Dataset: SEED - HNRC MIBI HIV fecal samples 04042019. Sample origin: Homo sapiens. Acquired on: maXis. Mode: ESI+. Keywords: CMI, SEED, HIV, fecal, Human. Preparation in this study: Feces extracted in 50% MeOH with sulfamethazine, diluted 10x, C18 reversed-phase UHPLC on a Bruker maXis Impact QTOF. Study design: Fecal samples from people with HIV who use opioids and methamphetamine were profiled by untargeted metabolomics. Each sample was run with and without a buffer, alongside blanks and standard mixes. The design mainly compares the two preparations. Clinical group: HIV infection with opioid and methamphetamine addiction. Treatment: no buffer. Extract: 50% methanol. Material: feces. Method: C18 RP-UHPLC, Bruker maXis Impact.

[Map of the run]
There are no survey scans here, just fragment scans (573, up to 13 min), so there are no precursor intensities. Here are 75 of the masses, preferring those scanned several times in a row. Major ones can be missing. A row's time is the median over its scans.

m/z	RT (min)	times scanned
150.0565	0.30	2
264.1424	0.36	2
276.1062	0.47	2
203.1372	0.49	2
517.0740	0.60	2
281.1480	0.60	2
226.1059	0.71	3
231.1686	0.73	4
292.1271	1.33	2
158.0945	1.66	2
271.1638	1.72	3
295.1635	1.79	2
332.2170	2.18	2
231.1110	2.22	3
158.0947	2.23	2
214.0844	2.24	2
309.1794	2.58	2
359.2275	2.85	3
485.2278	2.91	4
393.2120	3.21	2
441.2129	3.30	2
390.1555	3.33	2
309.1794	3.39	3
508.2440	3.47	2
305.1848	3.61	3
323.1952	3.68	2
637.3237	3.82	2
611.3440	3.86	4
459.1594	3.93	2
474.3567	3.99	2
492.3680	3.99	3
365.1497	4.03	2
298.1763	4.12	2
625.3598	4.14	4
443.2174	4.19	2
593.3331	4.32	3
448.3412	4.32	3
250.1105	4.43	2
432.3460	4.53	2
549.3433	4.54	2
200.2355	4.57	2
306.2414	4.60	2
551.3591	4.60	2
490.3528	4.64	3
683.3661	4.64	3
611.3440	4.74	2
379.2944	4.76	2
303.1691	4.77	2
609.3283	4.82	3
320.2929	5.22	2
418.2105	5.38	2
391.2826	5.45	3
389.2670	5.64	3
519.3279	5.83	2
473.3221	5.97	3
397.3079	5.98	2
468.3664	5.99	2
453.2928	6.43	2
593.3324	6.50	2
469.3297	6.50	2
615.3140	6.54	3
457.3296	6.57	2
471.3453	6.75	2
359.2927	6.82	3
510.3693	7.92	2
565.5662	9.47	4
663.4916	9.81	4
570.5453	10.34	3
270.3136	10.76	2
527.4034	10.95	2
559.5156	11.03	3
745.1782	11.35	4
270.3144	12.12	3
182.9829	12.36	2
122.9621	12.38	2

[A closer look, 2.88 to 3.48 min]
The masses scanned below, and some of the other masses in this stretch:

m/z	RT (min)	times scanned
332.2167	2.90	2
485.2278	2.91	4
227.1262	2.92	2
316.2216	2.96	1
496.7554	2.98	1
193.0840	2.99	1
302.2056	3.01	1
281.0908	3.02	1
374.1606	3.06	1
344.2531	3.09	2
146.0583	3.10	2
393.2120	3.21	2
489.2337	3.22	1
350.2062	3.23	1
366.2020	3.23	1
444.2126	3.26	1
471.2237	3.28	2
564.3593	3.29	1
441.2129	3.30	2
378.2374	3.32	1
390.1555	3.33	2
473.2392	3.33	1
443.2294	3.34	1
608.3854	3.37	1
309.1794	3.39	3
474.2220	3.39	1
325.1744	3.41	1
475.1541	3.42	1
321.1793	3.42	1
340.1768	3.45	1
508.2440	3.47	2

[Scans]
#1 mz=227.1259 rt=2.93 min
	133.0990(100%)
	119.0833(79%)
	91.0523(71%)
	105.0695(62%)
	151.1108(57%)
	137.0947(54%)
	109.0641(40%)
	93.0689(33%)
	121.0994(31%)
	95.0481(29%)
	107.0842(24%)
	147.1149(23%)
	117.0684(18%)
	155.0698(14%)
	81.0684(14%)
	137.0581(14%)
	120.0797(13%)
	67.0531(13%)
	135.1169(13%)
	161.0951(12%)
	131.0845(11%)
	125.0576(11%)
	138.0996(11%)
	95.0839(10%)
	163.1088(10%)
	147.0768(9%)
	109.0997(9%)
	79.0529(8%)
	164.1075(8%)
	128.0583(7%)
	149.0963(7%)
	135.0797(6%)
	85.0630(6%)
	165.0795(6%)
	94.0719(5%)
Mass differences fit C5H8O4 to 95.0839, C6H10O4 to 81.0684. Candidate ion formulas, none certain: C12H19O4+ 0.53. Top candidate: [M+H]+ of C12H18O4. Under C12H19O4+: peaks explained: 163.1088 C11H15O+, 161.0951 C11H13O+, 151.1108 C10H15O+, 147.1149 C11H15+, 137.0947 C9H13O+, 137.0581 C8H9O2+, 135.0797 C9H11O+, 133.0990 C10H13+, 131.0845 C10H11+, 125.0576 C7H9O2+, 121.0994 C9H13+, 119.0833 C9H11+, 117.0684 C9H9+, 109.0997 C8H13+, 109.0641 C7H9O+, 107.0842 C8H11+, 105.0695 C8H9+, 95.0839 C7H11+, 95.0481 C6H7O+, 93.0689 C7H9+, 91.0523 C7H7+, 85.0630 C5H9O+, 81.0684 C6H9+, 79.0529 C6H7+, 67.0531 C5H7+.

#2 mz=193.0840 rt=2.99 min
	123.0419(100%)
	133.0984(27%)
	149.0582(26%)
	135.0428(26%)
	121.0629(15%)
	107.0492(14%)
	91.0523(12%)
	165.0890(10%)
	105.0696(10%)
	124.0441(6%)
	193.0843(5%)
Composition C11H13O3+; not identified further. Confidence 1.00.
Peak assignments:
- 91.0523 C7H7+
- 105.0696 C8H9+ (loss of C3H4O3)
- 121.0629 C8H9O+ (loss of C3H4O2)
- 123.0419 C7H7O2+ (loss of C4H6O)
- 135.0428 C8H7O2+ (loss of C3H6O)
- 149.0582 C9H9O2+ (loss of C2H4O)
- 165.0890 C10H13O2+ (loss of CO)
- 193.0843 C11H13O3+ (precursor)

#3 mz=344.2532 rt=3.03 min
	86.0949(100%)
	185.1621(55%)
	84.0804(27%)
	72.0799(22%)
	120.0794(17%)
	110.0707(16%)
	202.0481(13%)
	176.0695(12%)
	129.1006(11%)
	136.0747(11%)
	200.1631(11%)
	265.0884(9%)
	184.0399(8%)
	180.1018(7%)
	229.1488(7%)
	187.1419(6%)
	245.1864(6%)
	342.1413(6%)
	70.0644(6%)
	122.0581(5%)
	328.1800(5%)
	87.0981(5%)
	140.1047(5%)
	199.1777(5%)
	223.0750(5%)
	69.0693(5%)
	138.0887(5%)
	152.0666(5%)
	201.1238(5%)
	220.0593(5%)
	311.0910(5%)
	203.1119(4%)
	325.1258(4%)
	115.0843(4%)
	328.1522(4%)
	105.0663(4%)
C17H34N3O4+; most likely C17H33N3O4 as [M+H]+. No structure assigned. Confidence 0.93.
Peak assignments:
- 69.0693 C5H9+
- 70.0644 C4H8N+
- 72.0799 C4H10N+
- 84.0804 C5H10N+
- 86.0949 C5H12N+
- 110.0707 C5H8N3+
- 115.0843 C5H11N2O+
- 120.0794 C8H10N+
- 122.0581 C7H8NO+
- 129.1006 C6H13N2O+
- 136.0747 C8H10NO+
- 138.0887 C8H12NO+
- 140.1047 C8H14NO+
- 176.0695 C10H10NO2+
- 185.1621 C10H21N2O+
- 187.1419 C9H19N2O2+
- 199.1777 C11H23N2O+
- 200.1631 C11H22NO2+
- 201.1238 C14H17O+

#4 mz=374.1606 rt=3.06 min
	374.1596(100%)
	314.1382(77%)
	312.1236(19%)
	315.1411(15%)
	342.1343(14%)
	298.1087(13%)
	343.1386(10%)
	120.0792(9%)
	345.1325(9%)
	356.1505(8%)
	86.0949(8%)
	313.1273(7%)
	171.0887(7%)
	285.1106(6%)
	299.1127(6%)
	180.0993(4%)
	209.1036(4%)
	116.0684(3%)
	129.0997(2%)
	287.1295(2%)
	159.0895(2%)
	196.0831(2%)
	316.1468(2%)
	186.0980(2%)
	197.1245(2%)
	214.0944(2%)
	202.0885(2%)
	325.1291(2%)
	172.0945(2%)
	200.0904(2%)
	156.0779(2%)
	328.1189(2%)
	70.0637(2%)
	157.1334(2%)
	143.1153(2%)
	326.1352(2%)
Mass differences fit C2H4O2 to 314.1382. Candidate ion formulas, none certain: C20H25ClN3O2+ 0.54. Top candidate: [M+H]+ of C20H24ClN3O2. Under C20H25ClN3O2+: assigned ions: 356.1505 C20H23ClN3O+, 345.1325 C19H22ClN2O2+, 342.1343 C19H21ClN3O+, 314.1382 C18H21ClN3+, 312.1236 C18H19ClN3+, 285.1106 C17H18ClN2+, 180.0993 C10H14NO2+, 171.0887 C11H11N2+, 120.0792 C8H10N+, 86.0949 C5H12N+.

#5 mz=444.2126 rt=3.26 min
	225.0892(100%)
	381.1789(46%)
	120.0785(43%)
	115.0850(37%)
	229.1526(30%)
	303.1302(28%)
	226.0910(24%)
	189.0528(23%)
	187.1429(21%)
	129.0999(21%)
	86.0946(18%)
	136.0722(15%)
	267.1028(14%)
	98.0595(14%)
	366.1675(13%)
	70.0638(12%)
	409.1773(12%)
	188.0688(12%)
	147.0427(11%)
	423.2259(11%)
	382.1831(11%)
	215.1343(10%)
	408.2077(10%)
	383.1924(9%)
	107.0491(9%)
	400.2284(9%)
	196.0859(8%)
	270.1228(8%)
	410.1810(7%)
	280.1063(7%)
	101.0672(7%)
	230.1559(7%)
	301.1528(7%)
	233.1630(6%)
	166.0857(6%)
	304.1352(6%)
By mass alone: 120.0785 C8H10N+, 115.0850 C5H11N2O+, 98.0595 C5H8NO+, 86.0946 C5H12N+, 70.0638 C4H8N+.

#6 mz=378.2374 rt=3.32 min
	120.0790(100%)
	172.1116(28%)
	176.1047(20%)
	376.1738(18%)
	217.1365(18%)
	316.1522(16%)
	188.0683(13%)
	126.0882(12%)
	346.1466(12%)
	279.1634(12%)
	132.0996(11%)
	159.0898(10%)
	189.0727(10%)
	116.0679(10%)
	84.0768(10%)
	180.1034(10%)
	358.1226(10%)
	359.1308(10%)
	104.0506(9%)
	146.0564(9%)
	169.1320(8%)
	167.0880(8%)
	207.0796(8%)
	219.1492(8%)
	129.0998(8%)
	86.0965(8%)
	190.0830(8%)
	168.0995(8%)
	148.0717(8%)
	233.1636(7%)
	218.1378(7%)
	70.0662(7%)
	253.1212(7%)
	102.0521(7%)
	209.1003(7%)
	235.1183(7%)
C20H32N3O4+; most likely C20H31N3O4 as [M+H]+. No structure assigned. Confidence 0.70.
Peak assignments:
- 120.0790 C8H10N+
- 129.0998 C6H13N2O+
- 132.0996 C6H14NO2+
- 159.0898 C10H11N2+
- 168.0995 C9H14NO2+
- 169.1320 C9H17N2O+
- 176.1047 C11H14NO+
- 188.0683 C11H10NO2+
- 190.0830 C11H12NO2+
Ranked candidates for C20H31N3O4 [M+H]+:
- Val-Phe-Ile, CCC(C)C(NC(=O)C(Cc1ccccc1)NC(=O)C(N)C(C)C)C(=O)O (0.15)
- Phe-Ile-Val, CCC(C)C(NC(=O)C(N)Cc1ccccc1)C(=O)NC(C(=O)O)C(C)C (0.05)
- Ile-Phe-Val, CCC(C)C(N)C(=O)NC(Cc1ccccc1)C(=O)NC(C(=O)O)C(C)C (0.04)
- other (0.76)

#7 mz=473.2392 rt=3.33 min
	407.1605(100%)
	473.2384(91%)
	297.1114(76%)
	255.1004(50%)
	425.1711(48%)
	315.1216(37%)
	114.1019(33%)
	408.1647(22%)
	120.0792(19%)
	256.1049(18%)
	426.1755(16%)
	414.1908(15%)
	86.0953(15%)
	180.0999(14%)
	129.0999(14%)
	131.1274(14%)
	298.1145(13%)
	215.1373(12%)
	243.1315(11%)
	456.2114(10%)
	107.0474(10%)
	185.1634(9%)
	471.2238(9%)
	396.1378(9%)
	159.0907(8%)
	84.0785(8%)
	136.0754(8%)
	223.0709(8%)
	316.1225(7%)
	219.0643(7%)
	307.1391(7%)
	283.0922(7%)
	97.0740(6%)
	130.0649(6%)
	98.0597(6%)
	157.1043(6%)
Mass differences fit NH3 to 456.2114. By mass alone: 131.1274 C5H15N4+, 120.0792 C8H10N+, 98.0597 C5H8NO+, 97.0740 C5H9N2+, 86.0953 C5H12N+. Candidate ion formulas, none certain: C29H33N2O4+ 0.24; C21H37N4O6S+ 0.16.

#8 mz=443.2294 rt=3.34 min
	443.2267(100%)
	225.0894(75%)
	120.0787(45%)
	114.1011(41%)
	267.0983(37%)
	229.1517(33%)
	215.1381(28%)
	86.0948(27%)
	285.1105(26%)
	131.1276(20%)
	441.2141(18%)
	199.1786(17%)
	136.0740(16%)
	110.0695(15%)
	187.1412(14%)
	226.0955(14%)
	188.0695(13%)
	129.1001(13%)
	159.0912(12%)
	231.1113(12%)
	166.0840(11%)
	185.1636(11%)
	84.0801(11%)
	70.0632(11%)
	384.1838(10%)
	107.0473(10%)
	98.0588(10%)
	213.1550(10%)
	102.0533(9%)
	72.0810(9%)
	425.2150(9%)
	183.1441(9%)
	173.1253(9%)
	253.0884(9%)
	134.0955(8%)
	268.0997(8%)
Ion formula probably C23H31N4O5+. This scan alone may not settle the call. Confidence 0.56.
Peak assignments:
- 84.0801 C5H10N+
- 86.0948 C5H12N+
- 98.0588 C5H8NO+
- 102.0533 C4H8NO2+
- 107.0473 C7H7O+
- 110.0695 C5H8N3+
- 114.1011 C5H12N3+
- 120.0787 C8H10N+
- 129.1001 C6H13N2O+
- 131.1276 C5H15N4+
- 134.0955 C9H12N+
- 136.0740 C8H10NO+
- 166.0840 C9H12NO2+
- 185.1636 C10H21N2O+
- 187.1412 C9H19N2O2+
- 188.0695 C11H10NO2+
- 199.1786 C11H23N2O+
- 215.1381 C13H17N3+•
- 225.0894 C15H13O2+
- 229.1517 C11H21N2O3+
- 231.1113 C13H15N2O2+
- 267.0983 C17H15O3+
- 285.1105 C17H17O4+
- 425.2150 C23H29N4O4+ (loss of H2O)
- 443.2267 C23H31N4O5+ (precursor)

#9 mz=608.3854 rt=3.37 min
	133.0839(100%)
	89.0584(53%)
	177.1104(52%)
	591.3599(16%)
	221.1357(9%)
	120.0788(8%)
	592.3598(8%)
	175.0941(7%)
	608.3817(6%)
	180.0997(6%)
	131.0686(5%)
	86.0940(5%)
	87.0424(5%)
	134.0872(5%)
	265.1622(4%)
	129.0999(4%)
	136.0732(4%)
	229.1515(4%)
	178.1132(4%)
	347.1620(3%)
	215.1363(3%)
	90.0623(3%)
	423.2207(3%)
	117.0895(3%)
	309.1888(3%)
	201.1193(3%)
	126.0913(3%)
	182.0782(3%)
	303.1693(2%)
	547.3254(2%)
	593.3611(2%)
Composition C26H58NO14+; not identified further. Confidence 1.00.
Peak assignments:
- 87.0424 C4H7O2+
- 89.0584 C4H9O2+
- 131.0686 C6H11O3+
- 133.0839 C6H13O3+
- 175.0941 C8H15O4+
- 177.1104 C8H17O4+
- 180.0997 C10H14NO2+
- 221.1357 C10H21O5+
- 265.1622 C12H25O6+
- 608.3817 C26H58NO14+ (precursor)

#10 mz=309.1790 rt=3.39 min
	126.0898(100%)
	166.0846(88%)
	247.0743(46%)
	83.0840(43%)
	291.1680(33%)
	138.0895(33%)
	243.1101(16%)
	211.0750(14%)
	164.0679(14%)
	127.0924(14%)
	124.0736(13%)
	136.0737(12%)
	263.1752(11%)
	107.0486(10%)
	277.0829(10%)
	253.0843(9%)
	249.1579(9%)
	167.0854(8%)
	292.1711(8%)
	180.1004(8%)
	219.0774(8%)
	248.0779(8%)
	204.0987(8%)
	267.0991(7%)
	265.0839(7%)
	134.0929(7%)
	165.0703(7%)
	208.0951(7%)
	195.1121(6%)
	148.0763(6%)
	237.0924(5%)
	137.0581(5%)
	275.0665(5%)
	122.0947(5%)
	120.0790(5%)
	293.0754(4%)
Ion formula probably C16H25N2O4+. This scan alone may not settle the call. Confidence 0.90.
Peak assignments:
- 83.0840 C6H11+
- 107.0486 C7H7O+
- 120.0790 C8H10N+
- 122.0947 C8H12N+
- 124.0736 C7H10NO+
- 126.0898 C7H12NO+
- 136.0737 C8H10NO+
- 137.0581 C8H9O2+
- 138.0895 C8H12NO+
- 164.0679 C9H10NO2+
- 166.0846 C9H12NO2+
- 180.1004 C10H14NO2+
- 204.0987 C12H14NO2+
- 208.0951 C11H14NO3+
- 243.1101 C14H15N2O2+
- 249.1579 C14H21N2O2+ (loss of C2H4O2)
- 291.1680 C16H23N2O3+ (loss of H2O)

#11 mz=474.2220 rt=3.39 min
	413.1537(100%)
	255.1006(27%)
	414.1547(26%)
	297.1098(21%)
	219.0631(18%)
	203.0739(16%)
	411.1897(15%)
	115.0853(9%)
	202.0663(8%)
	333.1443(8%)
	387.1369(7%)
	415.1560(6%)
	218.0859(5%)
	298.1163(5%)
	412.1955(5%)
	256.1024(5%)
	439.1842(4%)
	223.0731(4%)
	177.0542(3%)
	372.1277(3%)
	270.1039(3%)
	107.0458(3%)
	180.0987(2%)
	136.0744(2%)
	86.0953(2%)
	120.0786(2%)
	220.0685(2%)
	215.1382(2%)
Ion formula probably C24H32N3O7+. This scan alone may not settle the call. Confidence 0.70.
Peak assignments:
- 115.0853 C5H11N2O+
- 219.0631 C12H11O4+
- 255.1006 C19H13N+•
- 297.1098 C18H17O4+
- 333.1443 C22H21O3+
- 413.1537 C23H25O7+ (loss of CH7N3)

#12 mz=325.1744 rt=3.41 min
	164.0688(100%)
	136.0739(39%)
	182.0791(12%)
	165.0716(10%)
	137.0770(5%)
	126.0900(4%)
Ion formula probably C16H25N2O5+. The call may need more than this one scan. Confidence 0.72.
Peak assignments:
- 126.0900 C7H12NO+
- 136.0739 C8H10NO+
- 164.0688 C9H10NO2+
- 182.0791 C9H12NO3+

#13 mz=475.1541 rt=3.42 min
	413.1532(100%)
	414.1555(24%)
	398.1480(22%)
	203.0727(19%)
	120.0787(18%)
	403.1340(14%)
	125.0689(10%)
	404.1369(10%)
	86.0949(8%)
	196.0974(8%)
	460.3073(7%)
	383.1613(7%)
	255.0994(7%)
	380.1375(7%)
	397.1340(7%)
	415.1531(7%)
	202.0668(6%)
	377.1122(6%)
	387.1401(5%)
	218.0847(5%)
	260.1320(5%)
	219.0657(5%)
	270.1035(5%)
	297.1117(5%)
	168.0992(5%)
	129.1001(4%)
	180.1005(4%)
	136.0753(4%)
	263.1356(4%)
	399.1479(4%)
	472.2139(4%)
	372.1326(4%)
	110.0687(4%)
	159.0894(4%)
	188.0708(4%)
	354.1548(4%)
By mass alone: 120.0787 C8H10N+, 86.0949 C5H12N+.

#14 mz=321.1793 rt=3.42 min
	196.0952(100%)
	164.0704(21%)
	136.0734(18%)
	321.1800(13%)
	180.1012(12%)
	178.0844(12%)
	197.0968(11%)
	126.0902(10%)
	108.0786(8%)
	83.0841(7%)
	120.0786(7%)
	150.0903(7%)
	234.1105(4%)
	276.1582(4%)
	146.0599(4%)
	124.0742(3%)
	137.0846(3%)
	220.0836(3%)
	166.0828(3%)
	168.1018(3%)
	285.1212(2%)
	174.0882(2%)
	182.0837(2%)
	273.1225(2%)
Ion formula probably C17H25N2O4+. This scan alone may not settle the call. Confidence 0.79.
Peak assignments:
- 83.0841 C6H11+
- 108.0786 C7H10N+
- 120.0786 C8H10N+
- 126.0902 C7H12NO+
- 136.0734 C8H10NO+
- 150.0903 C9H12NO+
- 178.0844 C10H12NO2+
- 196.0952 C10H14NO3+
- 234.1105 C13H16NO3+ (loss of C4H9NO)
- 321.1800 C17H25N2O4+ (precursor)

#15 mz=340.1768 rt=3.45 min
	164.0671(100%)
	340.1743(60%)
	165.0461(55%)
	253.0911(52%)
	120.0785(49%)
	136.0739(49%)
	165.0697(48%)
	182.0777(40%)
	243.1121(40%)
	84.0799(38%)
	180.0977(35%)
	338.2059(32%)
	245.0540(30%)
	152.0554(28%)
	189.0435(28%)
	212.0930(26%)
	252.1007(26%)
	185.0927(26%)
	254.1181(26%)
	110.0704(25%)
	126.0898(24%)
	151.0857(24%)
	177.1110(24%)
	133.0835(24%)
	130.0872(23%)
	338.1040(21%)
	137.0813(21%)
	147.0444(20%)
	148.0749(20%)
Ion formula probably C14H30NO6S+. This scan alone may not settle the call.

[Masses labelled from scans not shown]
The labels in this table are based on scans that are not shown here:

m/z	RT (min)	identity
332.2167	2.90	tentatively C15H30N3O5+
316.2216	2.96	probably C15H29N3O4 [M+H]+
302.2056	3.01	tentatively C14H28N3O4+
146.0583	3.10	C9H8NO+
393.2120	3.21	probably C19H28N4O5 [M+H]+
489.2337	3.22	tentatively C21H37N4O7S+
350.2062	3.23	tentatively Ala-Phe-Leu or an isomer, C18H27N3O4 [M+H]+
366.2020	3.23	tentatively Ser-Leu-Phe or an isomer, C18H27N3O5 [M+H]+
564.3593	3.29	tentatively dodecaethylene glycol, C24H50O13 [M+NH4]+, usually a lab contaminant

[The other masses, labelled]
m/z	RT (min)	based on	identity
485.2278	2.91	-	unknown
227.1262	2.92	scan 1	unknown
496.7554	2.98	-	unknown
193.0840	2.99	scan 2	C11H13O3+
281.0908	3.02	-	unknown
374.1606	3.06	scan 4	unknown
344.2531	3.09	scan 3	probably C17H33N3O4 [M+H]+
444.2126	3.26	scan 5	unknown
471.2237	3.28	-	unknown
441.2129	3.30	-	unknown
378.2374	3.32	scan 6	probably C20H31N3O4 [M+H]+
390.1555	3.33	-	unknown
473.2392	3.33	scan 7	unknown
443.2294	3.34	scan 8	tentatively C23H31N4O5+
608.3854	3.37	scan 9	C26H58NO14+, in a PEG-type series, so probably a contaminant
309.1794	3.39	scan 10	tentatively C16H25N2O4+
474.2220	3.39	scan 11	tentatively C24H32N3O7+
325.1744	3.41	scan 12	tentatively C16H25N2O5+
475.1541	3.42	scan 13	unknown
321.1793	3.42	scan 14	tentatively C17H25N2O4+
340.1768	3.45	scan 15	tentatively C14H30NO6S+
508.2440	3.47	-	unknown